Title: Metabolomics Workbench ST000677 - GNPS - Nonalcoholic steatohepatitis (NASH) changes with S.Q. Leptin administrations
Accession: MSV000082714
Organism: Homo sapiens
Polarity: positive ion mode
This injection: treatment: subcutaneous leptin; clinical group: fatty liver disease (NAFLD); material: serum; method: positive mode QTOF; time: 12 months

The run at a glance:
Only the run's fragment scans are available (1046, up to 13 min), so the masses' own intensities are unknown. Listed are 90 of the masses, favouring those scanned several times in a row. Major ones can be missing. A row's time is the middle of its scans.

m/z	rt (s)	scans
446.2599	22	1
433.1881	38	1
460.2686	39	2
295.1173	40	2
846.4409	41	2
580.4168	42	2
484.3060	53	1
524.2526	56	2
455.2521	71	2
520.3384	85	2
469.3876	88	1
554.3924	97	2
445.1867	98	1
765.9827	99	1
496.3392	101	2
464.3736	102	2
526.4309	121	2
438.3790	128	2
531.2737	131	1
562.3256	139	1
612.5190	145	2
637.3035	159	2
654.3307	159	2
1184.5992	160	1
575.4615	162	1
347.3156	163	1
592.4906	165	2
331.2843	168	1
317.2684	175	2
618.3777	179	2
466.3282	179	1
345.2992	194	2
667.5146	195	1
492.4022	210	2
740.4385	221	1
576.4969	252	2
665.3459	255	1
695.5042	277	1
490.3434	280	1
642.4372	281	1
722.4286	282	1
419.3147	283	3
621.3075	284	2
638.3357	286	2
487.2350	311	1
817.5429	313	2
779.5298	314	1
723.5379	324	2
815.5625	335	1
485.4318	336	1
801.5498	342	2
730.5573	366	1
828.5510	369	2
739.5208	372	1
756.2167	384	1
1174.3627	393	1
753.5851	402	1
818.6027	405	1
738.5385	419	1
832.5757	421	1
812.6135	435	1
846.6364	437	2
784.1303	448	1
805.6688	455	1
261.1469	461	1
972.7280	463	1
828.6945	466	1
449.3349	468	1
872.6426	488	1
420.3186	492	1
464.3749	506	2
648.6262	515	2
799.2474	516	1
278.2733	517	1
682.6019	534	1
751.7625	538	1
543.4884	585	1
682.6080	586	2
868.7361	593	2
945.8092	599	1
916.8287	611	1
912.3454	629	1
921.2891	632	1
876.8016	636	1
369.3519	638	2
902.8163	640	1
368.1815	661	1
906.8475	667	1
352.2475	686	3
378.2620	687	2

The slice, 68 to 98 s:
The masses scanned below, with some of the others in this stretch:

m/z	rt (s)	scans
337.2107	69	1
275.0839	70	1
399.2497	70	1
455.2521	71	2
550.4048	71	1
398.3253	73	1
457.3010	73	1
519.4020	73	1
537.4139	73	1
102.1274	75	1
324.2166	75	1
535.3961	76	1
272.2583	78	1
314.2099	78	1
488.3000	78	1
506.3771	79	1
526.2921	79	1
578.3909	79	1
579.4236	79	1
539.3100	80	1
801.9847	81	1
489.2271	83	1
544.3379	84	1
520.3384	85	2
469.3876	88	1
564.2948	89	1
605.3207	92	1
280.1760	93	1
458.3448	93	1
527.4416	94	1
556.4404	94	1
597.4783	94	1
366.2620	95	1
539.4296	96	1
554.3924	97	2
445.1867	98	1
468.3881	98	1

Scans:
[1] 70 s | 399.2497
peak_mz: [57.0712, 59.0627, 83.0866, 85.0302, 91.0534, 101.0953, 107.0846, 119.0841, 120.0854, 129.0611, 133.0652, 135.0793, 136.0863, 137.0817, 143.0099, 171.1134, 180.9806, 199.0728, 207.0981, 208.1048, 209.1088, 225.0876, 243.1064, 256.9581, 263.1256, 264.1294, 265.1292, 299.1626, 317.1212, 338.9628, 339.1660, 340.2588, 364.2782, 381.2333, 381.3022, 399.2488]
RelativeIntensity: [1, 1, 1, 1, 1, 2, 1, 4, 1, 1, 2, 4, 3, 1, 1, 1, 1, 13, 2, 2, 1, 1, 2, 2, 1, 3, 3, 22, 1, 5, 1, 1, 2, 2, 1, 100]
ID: [M+H]+ of C18H39O7P; best candidate, uncertain: Tri(butoxyethyl)phosphate, CCCCOCCOP(=O)(OCCOCCCC)OCCOCCCC.
Annotated peaks:
399.2488 = C18H40O7P+ (precursor)
299.1626 = C12H28O6P+
199.0728 = C6H16O5P+
143.0099 = C2H8O5P+
135.0793 = C9H11O+
133.0652 = C9H9O+
107.0846 = C8H11+
101.0953 = C6H13O+
Structure candidates for C18H39O7P [M+H]+, most likely first:
Tri(butoxyethyl)phosphate, CCCCOCCOP(=O)(OCCOCCCC)OCCOCCCC, p=0.73
tris[1-(2-methylpropoxy)ethyl] phosphate, CC(C)COC(C)OP(=O)(OC(C)OCC(C)C)OC(C)OCC(C)C, p=0.05
something else, p=0.22

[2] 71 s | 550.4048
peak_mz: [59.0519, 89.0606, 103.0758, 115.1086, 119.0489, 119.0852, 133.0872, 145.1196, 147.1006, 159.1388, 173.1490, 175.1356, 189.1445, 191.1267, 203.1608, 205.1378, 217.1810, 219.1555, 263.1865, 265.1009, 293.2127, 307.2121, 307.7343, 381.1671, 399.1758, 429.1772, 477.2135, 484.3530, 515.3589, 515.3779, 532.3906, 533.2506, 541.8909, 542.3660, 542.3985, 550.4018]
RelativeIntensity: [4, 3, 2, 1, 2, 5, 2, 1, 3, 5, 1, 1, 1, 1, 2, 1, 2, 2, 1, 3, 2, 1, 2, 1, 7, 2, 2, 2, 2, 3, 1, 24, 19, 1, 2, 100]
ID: Low-mass fragments fit 159.1388 C9H19O2+, 119.0852 C9H11+, 103.0758 C5H11O2+, 89.0606 C4H9O2+. No confident formula. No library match.

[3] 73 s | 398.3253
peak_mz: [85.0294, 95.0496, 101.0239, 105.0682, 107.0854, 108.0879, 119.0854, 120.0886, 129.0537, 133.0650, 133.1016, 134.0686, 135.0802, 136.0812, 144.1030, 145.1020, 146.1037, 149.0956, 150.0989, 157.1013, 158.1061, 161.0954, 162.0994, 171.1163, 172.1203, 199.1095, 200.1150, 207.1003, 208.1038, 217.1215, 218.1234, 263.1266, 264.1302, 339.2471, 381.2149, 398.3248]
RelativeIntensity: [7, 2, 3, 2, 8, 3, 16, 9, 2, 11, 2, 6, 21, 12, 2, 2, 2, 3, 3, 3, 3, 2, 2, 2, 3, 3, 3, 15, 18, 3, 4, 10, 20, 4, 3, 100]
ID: Ion formula probably C23H44NO4+.

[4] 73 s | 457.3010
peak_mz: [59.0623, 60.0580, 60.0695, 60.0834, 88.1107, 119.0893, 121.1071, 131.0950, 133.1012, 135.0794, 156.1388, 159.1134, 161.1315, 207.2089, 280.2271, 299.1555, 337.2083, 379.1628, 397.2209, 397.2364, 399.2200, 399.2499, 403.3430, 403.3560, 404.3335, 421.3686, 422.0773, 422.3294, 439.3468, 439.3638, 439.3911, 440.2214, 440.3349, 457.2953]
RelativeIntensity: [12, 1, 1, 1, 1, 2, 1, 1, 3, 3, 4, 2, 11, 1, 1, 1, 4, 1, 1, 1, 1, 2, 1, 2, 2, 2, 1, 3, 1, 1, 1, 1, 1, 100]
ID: Low-mass fragments fit 156.1388 C9H18NO+, 133.1012 C10H13+. No confident formula. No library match.

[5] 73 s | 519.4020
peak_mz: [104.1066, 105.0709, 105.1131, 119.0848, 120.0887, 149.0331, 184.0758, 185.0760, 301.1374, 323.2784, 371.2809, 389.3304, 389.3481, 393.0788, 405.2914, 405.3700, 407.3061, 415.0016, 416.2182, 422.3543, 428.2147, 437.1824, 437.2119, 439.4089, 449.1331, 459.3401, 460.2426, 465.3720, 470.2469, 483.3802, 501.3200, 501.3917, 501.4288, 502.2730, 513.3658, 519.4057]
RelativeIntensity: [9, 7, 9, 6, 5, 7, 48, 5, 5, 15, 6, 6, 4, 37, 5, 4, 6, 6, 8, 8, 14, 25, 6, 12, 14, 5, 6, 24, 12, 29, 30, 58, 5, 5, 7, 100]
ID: Neutral losses: H2O to 501.3917, 2 H2O to 483.3802, 3 H2O to 465.3720. Low-mass fragments fit 119.0848 C9H11+, 105.1131 C3H13N4+, 105.0709 C8H9+, 104.1066 C5H14NO+. No confident formula. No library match.

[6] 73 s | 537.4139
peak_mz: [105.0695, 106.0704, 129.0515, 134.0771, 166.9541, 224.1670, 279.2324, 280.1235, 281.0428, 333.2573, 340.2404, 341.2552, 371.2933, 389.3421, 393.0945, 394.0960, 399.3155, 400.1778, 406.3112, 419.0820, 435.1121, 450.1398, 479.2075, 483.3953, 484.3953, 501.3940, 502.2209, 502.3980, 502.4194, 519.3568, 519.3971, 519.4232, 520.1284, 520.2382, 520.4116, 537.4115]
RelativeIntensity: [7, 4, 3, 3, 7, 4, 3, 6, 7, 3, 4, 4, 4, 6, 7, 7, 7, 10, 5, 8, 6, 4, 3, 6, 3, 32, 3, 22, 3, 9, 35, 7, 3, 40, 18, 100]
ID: Neutral losses: 2 H2O to 501.3940. Low-mass fragments fit 105.0695 C8H9+. No confident formula. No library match.

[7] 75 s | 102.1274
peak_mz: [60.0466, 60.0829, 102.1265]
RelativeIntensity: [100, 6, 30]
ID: Ion formula probably C6H16N+.

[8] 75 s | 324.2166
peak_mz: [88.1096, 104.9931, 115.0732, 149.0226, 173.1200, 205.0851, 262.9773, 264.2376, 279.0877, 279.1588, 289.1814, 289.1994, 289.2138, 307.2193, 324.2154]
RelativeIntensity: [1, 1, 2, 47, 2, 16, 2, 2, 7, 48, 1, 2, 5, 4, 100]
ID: Ion formula C18H30NO4+; adduct and structure open. A better scan would help confirm this.
Annotated peaks:
324.2154 = C18H30NO4+ (precursor)
279.1588 = C16H23O4+
149.0226 = C8H5O3+

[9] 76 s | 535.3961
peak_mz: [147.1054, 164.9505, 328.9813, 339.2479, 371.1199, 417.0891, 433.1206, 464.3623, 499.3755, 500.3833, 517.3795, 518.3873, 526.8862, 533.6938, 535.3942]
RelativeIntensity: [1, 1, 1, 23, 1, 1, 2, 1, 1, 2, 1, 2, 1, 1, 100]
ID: Ion formula probably C30H56NaO6+. This ion alone may not settle the call.
Annotated peaks:
535.3942 = C30H56NaO6+ (precursor)
339.2479 = C18H36NaO4+

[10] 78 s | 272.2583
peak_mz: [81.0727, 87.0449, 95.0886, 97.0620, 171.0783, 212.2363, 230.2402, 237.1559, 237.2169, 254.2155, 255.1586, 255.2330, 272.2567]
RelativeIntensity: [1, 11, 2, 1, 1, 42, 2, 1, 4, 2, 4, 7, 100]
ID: Ion formula probably C16H34NO2+. This spectrum alone may not be enough to confirm it.
Annotated peaks:
272.2567 = C16H34NO2+ (precursor)
255.2330 = C16H31O2+
212.2363 = C14H30N+
87.0449 = C4H7O2+

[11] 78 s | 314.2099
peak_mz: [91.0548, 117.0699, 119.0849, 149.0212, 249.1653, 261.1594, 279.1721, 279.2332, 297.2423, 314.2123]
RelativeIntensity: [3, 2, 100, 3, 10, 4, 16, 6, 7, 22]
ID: C20H28NO2+; most likely C20H24O2 as [M+NH4]+. No structure assigned.
Annotated peaks:
314.2123 = C20H28NO2+ (precursor)
279.1721 = C20H23O+
119.0849 = C9H11+

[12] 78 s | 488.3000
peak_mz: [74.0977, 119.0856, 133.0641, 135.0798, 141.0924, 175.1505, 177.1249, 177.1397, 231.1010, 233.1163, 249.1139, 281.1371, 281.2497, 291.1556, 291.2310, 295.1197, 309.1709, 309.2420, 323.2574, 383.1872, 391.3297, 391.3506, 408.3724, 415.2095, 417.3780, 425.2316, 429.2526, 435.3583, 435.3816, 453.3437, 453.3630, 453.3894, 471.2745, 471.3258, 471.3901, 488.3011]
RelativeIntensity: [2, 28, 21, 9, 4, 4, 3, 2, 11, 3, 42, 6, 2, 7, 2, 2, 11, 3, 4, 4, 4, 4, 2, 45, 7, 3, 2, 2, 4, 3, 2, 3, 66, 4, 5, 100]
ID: Ion formula probably C28H42NO6+.
Annotated peaks:
488.3011 = C28H42NO6+ (precursor)
471.2745 = C28H39O6+
425.2316 = C26H33O5+
415.2095 = C24H31O6+
323.2574 = C20H35O3+
309.1709 = C17H25O5+
281.1371 = C15H21O5+
249.1139 = C17H15NO+•
233.1163 = C14H17O3+
231.1010 = C14H15O3+
135.0798 = C9H11O+
133.0641 = C9H9O+
119.0856 = C9H11+

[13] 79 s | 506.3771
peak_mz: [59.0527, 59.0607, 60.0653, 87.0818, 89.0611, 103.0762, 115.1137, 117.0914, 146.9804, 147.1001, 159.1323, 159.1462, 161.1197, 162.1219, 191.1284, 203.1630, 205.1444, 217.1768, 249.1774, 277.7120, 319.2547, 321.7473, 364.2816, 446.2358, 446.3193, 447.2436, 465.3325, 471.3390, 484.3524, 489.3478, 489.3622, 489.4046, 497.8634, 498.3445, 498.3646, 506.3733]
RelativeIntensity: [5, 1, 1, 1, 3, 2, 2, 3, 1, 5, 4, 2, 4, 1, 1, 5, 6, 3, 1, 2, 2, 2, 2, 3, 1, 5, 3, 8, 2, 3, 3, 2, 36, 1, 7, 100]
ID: Neutral losses: H2O + NH3 to 471.3390. Low-mass fragments fit 117.0914 C6H13O2+, 103.0762 C5H11O2+. No confident formula. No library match.

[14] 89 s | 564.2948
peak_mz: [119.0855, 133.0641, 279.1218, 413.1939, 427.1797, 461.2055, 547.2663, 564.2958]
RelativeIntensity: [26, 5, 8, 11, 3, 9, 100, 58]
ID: Ion formula probably C33H42NO7+.
Annotated peaks:
564.2958 = C33H42NO7+ (precursor)
547.2663 = C33H39O7+
413.1939 = C24H29O6+
279.1218 = C15H19O5+
133.0641 = C9H9O+
119.0855 = C9H11+

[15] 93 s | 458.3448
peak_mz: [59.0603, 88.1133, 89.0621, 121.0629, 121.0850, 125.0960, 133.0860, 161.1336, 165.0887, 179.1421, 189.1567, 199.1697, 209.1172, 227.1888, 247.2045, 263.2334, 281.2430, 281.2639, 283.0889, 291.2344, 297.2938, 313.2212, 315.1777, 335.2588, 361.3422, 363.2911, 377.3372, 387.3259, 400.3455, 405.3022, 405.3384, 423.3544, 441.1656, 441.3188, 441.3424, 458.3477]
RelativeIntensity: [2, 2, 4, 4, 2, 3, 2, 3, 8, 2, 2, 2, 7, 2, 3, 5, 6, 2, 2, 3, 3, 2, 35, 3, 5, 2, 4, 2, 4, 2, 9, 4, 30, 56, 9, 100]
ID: Ion formula probably C25H48NO6+. A better scan would help confirm this.
Annotated peaks:
458.3477 = C25H48NO6+ (precursor)
441.3188 = C25H45O6+
315.1777 = C16H27O6+
247.2045 = C17H27O+
209.1172 = C12H17O3+
199.1697 = C12H23O2+
125.0960 = C8H13O+
Structure candidates for C25H44O6 [M+NH4]+, most likely first:
CCCCCCC(C)(C)c1ccc(OCCOCCOCCOCCOCCO)cc1, p=0.31
CCCCCCCCCc1ccc(OCCOCCOCCOCCOCCO)cc1, p=0.04
something else, p=0.65

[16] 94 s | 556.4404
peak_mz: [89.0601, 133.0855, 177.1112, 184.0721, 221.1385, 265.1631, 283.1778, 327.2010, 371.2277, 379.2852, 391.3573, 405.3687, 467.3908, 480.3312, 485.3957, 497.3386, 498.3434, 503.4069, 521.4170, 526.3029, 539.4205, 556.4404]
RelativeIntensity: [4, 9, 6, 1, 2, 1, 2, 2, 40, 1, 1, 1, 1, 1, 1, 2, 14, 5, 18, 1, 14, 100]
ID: [M+NH4]+ of C28H58O9; a weak lead is Octaethylene glycol monododecyl ether, CCCCCCCCCCCCOCCOCCOCCOCCOCCOCCOCCOCCO or something close to it.
Annotated peaks:
556.4404 = C28H62NO9+ (precursor)
371.2277 = C16H35O9+
327.2010 = C14H31O8+
221.1385 = C10H21O5+
177.1112 = C8H17O4+
133.0855 = C6H13O3+
89.0601 = C4H9O2+

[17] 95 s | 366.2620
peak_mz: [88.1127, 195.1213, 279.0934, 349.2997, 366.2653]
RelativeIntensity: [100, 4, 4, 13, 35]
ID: Low-mass fragments fit 88.1127 C5H14N+. Formula candidates: C21H36NO4+, score 0.55. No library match.

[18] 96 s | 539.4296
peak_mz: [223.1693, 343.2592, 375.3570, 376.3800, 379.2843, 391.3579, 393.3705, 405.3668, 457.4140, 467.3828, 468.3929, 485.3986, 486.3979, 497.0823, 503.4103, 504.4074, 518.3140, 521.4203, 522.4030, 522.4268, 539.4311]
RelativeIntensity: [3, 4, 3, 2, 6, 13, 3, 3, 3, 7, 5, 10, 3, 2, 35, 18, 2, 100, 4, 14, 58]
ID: C32H59O6+; most likely C32H58O6 as [M+H]+. No structure assigned.
Annotated peaks:
539.4311 = C32H59O6+ (precursor)
522.4268 = C32H58O5+•
521.4203 = C32H57O5+
503.4103 = C32H55O4+
485.3986 = C32H53O3+
391.3579 = C26H47O2+
379.2843 = C23H39O4+
Structure candidates for C32H58O6 [M+H]+, most likely first:
13,20-dioxodotriacontanedioic acid, O=C(O)CCCCCCCCCCCC(=O)CCCCCCC(=O)CCCCCCCCCCCC(=O)O, p=0.11
something else, p=0.89

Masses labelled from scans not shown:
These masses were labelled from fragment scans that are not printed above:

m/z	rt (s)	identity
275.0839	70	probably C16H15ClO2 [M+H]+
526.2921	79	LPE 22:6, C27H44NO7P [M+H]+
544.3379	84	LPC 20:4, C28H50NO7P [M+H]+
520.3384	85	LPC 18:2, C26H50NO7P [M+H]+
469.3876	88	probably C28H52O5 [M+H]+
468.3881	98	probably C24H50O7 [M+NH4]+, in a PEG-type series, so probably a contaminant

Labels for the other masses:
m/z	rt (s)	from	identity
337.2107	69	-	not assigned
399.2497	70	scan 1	tentatively Tri(butoxyethyl)phosphate, C18H39O7P [M+H]+, usually a lab contaminant
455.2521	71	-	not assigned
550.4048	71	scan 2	not assigned
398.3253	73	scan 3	tentatively C23H44NO4+
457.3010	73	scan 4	not assigned
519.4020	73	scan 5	not assigned
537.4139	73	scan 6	not assigned
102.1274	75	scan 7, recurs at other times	tentatively C6H16N+ (perhaps background, or a peak's tail)
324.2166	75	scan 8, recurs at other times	probably C18H30NO4+ (perhaps background, or a peak's tail)
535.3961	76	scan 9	tentatively C30H56NaO6+
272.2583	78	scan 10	tentatively C16H34NO2+
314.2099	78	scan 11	probably C20H24O2 [M+NH4]+
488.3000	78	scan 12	tentatively C28H42NO6+
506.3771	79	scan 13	not assigned
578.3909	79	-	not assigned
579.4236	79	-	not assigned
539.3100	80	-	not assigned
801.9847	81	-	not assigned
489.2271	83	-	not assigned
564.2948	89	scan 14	tentatively C33H42NO7+
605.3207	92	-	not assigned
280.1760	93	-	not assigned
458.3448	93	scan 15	tentatively C25H48NO6+
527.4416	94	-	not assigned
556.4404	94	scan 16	tentatively Octaethylene glycol monododecyl ether or an isomer, C28H58O9 [M+NH4]+, usually a lab contaminant
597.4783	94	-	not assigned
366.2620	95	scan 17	not assigned
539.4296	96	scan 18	probably C32H58O6 [M+H]+
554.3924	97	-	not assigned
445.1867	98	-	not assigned